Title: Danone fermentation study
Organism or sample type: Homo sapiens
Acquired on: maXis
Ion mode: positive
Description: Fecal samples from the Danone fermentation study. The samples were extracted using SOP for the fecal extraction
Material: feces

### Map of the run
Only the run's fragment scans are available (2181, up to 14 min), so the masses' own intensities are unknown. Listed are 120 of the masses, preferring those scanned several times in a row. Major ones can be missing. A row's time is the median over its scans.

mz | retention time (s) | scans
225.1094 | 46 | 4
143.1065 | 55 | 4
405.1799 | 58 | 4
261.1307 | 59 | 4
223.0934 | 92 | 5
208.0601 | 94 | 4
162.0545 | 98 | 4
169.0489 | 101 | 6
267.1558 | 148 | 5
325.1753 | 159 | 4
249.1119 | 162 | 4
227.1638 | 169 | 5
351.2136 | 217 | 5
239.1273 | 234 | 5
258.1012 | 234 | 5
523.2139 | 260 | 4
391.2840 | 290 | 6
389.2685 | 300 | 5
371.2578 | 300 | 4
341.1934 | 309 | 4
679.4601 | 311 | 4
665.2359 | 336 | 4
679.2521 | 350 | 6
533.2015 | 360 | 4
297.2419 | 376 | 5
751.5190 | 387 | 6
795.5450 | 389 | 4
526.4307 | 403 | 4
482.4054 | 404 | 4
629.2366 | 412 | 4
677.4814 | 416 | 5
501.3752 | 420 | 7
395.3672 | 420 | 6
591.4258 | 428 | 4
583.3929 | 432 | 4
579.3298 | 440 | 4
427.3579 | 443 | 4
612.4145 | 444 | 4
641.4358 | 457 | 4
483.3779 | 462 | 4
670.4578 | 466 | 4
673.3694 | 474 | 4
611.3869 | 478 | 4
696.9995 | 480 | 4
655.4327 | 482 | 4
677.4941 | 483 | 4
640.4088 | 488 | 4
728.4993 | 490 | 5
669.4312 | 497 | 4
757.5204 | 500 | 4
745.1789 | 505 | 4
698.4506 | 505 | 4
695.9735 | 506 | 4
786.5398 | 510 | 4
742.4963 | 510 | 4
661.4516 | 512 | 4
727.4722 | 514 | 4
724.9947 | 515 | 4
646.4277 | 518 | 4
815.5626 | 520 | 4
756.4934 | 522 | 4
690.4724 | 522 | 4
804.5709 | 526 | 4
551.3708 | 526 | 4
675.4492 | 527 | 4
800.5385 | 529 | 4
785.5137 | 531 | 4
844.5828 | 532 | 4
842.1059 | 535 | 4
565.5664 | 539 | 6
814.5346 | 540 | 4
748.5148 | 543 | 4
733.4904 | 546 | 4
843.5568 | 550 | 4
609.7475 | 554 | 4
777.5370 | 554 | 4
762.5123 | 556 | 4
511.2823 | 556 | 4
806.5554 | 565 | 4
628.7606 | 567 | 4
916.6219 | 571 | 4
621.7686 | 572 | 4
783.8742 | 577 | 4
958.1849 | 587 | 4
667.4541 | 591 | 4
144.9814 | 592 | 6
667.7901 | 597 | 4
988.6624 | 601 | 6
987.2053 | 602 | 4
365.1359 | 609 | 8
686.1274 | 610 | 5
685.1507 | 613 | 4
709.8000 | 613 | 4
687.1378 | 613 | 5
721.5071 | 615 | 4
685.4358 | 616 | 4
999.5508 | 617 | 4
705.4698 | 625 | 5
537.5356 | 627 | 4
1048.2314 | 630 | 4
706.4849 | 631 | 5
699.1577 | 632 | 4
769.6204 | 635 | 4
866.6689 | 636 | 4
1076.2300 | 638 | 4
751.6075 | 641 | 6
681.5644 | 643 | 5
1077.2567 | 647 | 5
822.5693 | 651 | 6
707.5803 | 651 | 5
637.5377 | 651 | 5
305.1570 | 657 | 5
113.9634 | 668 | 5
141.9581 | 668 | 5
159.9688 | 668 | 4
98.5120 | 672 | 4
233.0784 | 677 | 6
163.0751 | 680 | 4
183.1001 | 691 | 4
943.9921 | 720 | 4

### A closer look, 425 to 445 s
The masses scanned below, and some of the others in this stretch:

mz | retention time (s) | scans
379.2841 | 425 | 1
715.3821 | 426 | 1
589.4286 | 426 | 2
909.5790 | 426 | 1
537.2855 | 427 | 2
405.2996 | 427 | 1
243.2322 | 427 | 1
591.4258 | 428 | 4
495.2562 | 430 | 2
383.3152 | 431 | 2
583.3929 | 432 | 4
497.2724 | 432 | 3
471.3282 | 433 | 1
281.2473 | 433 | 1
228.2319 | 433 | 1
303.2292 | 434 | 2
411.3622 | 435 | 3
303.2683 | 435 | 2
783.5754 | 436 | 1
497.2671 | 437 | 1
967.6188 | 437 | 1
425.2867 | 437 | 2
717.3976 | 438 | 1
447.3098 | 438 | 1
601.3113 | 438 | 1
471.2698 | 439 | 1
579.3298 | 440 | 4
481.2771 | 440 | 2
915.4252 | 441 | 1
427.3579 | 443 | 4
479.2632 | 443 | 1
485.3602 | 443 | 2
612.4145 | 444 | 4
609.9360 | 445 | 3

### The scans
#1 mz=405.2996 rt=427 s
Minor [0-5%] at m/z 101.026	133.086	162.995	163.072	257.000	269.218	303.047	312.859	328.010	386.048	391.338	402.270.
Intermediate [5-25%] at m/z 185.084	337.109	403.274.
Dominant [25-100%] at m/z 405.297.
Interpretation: Tentative composition C23H42NaO4+. This ion alone may not settle the call.

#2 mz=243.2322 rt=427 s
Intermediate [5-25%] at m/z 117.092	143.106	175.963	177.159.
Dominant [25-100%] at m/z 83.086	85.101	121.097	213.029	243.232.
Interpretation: [M+H]+ of C15H30O2; a weak lead is Methyl tetradecanoate, CCCCCCCCCCCCCC(=O)OC or something close to it.
Peaks: m/z 243.232 precursor; m/z 143.106 C8H15O2+; m/z 117.092 C6H13O2+; m/z 85.101 C6H13+; m/z 83.086 C6H11+

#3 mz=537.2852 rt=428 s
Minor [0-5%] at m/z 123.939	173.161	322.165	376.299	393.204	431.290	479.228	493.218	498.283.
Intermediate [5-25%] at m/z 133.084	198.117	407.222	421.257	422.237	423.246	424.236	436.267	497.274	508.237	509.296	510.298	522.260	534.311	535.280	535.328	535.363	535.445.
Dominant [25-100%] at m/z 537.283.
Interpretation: Tentative composition C33H37N4O3+. A better scan would help confirm this.

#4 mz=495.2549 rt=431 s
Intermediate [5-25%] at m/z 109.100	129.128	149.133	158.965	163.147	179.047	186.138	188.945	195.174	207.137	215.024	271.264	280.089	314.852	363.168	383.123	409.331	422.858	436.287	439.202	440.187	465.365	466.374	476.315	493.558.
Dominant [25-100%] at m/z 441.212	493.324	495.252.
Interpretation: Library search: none. Formula: undetermined. By mass alone: 163.147 C12H19+.

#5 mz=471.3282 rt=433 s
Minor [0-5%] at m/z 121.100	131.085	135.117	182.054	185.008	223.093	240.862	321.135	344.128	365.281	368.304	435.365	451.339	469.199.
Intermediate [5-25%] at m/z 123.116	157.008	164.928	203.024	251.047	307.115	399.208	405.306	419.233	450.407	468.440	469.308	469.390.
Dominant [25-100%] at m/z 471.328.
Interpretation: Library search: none. Formula: undetermined. By mass alone: 135.117 C10H15+, 131.085 C10H11+, 123.116 C9H15+, 121.100 C9H13+.

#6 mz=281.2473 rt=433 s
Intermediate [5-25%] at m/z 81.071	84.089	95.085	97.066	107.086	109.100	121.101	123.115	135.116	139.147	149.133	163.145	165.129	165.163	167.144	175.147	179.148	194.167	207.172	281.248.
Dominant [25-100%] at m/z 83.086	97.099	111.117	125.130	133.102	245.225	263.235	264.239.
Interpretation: Likely formula C18H32O2 ([M+H]+, ion C18H33O2+).
Peaks: m/z 281.248 precursor; m/z 263.235 C18H31O+; m/z 245.225 C18H29+; m/z 165.163 C12H21+; m/z 149.133 C11H17+; m/z 139.147 C10H19+; m/z 135.116 C10H15+; m/z 121.101 C9H13+; m/z 111.117 C8H15+; m/z 107.086 C8H11+; m/z 95.085 C7H11+; m/z 83.086 C6H11+; m/z 81.071 C6H9+

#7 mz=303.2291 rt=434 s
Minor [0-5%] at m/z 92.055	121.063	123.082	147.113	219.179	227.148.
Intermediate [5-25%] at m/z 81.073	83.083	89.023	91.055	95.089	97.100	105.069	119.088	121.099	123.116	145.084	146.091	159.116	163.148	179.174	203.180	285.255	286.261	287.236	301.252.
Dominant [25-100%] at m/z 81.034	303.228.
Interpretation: Comes out with scan 6, and together they fit one molecule, C18H32O2, as [M+H]+ there and [M+Na]+ here. A weak lead: FA 18:2, C18H32O2, [M+Na]+.

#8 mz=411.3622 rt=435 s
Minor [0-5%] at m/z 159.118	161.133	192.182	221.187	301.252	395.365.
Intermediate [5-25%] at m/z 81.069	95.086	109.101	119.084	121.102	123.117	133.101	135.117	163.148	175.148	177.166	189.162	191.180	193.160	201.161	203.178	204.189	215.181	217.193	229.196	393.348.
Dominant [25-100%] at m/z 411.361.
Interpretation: Likely formula C29H46O ([M+H]+, ion C29H47O+). Likely class: Prenol lipids.
Structure candidates for C29H46O [M+H]+, most likely first: 0.29 CC1(C)CCC2CCC3(C)C(=CCC4C5(C)CCC(=O)C(C)(C)C5CCC43C)C2C1; 0.03 CC1CCC2(C)CCC3(C)C(=CCC4C5(C)CCC(=O)C(C)C5CCC43C)C2C1C; 0.68 other
Peaks: m/z 411.361 precursor; m/z 301.252 C21H33O+; m/z 229.196 C17H25+; m/z 203.178 C15H23+; m/z 191.180 C14H23+; m/z 189.162 C14H21+; m/z 175.148 C13H19+; m/z 163.148 C12H19+; m/z 161.133 C12H17+; m/z 135.117 C10H15+; m/z 133.101 C10H13+; m/z 123.117 C9H15+; m/z 121.102 C9H13+; m/z 109.101 C8H13+; m/z 95.086 C7H11+

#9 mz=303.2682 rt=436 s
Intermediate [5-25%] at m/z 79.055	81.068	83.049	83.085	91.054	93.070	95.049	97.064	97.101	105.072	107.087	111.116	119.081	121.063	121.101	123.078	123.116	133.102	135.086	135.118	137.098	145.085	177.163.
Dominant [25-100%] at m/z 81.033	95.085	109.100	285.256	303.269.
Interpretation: The ion is C21H35O+. A better scan would help confirm this.
Structure candidates for C21H34O [M+H]+, most likely first: 0.05 CCC1C(=O)CC2C3CCC4CCCCC4(C)C3CCC12C; 0.05 CC1(C)CC2C3CCC4CCCCC4(C)C3CCC2(C)C1=O; 0.05 CCC1CCC2C3CCC4CCCC(=O)C4(C)C3CCC12C; 0.03 CCC1CCC2C3CCC4CC(=O)CCC4(C)C3CCC12C; 0.82 other
Peaks: m/z 303.269 precursor; m/z 285.256 C21H33+; m/z 177.163 C13H21+; m/z 123.116 C9H15+; m/z 121.101 C9H13+; m/z 111.116 C8H15+; m/z 109.100 C8H13+; m/z 97.101 C7H13+; m/z 97.064 C6H9O+; m/z 95.085 C7H11+; m/z 95.049 C6H7O+; m/z 93.070 C7H9+; m/z 91.054 C7H7+; m/z 83.085 C6H11+; m/z 83.049 C5H7O+; m/z 81.033 C5H5O+; m/z 79.055 C6H7+

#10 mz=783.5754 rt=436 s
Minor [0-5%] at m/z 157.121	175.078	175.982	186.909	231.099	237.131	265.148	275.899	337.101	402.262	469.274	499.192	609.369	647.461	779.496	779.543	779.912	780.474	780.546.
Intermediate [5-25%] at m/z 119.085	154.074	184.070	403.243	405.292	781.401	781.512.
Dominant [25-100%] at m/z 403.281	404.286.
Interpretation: Tentative composition C48H79O8+. A better scan would help confirm this.

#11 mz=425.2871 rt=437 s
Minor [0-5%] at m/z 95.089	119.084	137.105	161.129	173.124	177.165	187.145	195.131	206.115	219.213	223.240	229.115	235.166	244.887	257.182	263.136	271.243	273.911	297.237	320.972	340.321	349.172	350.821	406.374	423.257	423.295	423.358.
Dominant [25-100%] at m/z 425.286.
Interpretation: Tentative composition C22H42NaO6+. A better scan would help confirm this.

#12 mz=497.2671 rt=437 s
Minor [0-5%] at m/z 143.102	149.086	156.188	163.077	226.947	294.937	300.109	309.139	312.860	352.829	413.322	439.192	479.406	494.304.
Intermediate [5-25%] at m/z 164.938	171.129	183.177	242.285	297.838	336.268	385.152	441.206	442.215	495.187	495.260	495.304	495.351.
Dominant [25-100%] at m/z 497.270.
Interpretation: Tentative composition C28H42NaO4S+. A better scan would help confirm this.

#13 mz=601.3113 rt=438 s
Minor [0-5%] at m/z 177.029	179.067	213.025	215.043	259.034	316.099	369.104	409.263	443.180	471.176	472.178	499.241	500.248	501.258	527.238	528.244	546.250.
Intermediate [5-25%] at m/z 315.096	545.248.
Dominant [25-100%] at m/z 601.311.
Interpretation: Likely formula C28H51O10P ([M+Na]+, ion C28H51NaO10P+).
Peaks: m/z 601.311 precursor; m/z 545.248 C24H43NaO10P+; m/z 527.238 C24H41NaO9P+; m/z 501.258 C23H43NaO8P+; m/z 499.241 C23H41NaO8P+; m/z 471.176 C20H33NaO9P+; m/z 443.180 C19H33NaO8P+; m/z 315.096 C12H21NaO6P+; m/z 259.034 C8H13NaO6P+; m/z 215.043 C7H13NaO4P+; m/z 179.067 C8H12NaO3+; m/z 177.029 C4H11NaO4P+

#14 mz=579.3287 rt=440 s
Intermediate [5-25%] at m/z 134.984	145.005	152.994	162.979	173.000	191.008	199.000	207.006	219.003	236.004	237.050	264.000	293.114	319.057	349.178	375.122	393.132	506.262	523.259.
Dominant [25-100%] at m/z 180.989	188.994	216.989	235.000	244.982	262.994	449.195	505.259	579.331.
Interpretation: Appears at about the same time as scan 13, and together they fit one molecule, C28H51O10P, as [M+Na]+ there and [M+H]+ here. The ion is then C28H52O10P+.
Peaks: m/z 579.331 precursor; m/z 449.195 C20H34O9P+; m/z 393.132 C16H26O9P+; m/z 349.178 C16H30O6P+; m/z 293.114 C12H22O6P+; m/z 262.994 C8H8O8P+; m/z 235.000 C7H8O7P+; m/z 216.989 C7H6O6P+; m/z 199.000 C4H8O7P+; m/z 188.994 C6H6O5P+; m/z 180.989 C4H6O6P+; m/z 173.000 C6H6O4P+; m/z 162.979 C4H4O5P+; m/z 152.994 C3H6O5P+; m/z 145.005 C5H6O3P+; m/z 134.984 C3H4O4P+

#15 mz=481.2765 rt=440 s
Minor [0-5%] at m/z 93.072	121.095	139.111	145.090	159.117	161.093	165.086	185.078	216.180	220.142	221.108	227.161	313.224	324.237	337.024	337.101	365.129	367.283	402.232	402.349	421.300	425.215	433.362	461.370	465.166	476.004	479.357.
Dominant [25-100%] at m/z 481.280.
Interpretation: Tentative composition C24H42NaO8+. This ion alone may not settle the call.

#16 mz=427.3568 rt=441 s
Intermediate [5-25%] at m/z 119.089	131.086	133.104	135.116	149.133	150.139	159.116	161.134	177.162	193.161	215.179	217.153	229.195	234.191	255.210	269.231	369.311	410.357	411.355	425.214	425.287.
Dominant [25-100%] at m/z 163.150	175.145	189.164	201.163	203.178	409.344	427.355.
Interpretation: The ion is C29H47O2+. A better scan would help confirm this.

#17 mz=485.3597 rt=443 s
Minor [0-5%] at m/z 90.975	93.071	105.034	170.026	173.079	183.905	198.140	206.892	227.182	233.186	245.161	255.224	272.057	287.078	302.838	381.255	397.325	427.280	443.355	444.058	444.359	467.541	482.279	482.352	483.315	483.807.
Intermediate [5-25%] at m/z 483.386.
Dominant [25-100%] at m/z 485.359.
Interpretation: Tentative composition C31H49O4+. A better scan would help confirm this.

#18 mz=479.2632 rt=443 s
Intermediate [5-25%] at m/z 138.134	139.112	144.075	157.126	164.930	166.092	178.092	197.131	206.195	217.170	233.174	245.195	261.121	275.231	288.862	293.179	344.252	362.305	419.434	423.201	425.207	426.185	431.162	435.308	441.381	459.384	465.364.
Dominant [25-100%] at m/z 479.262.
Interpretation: Tentative composition C24H40NaO8+. A better scan would help confirm this.

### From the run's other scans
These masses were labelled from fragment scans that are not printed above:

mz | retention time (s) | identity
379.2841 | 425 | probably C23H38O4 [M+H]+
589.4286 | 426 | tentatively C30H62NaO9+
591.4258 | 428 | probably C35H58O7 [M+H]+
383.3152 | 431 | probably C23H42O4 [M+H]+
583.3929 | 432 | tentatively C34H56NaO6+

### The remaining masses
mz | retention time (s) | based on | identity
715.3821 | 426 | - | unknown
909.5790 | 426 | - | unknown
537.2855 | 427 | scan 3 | tentatively C33H37N4O3+
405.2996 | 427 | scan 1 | tentatively C23H42NaO4+
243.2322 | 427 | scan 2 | tentatively Methyl tetradecanoate or an isomer, C15H30O2 [M+H]+
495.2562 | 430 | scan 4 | unknown
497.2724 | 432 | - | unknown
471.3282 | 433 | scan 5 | unknown
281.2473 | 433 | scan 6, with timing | probably [M+H]+ of the molecule that gives 303.2292 (tentatively FA 18:2)
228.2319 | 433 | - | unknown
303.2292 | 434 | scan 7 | tentatively FA 18:2, C18H32O2 [M+Na]+
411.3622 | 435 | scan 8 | probably C29H46O [M+H]+
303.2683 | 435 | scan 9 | probably C21H35O+
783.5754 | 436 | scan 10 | tentatively C48H79O8+
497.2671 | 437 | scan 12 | tentatively C28H42NaO4S+
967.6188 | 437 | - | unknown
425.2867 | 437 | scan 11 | tentatively C22H42NaO6+
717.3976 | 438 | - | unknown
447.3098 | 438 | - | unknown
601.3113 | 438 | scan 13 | probably C28H51O10P [M+Na]+
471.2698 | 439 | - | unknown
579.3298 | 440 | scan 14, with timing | probably [M+H]+ of the molecule that gives 601.3113 (C28H51O10P)
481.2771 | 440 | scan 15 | tentatively C24H42NaO8+
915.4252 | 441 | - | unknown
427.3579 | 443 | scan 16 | probably C29H47O2+
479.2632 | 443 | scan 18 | tentatively C24H40NaO8+
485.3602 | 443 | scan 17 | tentatively C31H49O4+
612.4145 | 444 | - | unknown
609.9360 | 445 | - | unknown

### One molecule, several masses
- At 434 s, 2 masses probably come from one molecule, tentatively FA 18:2 (C18H32O2): 303.2292 [M+Na]+ and 281.2473 [M+H]+.
- At 438 s, 2 masses probably come from one molecule, C28H51O10P: 601.3113 [M+Na]+ and 579.3298 [M+H]+.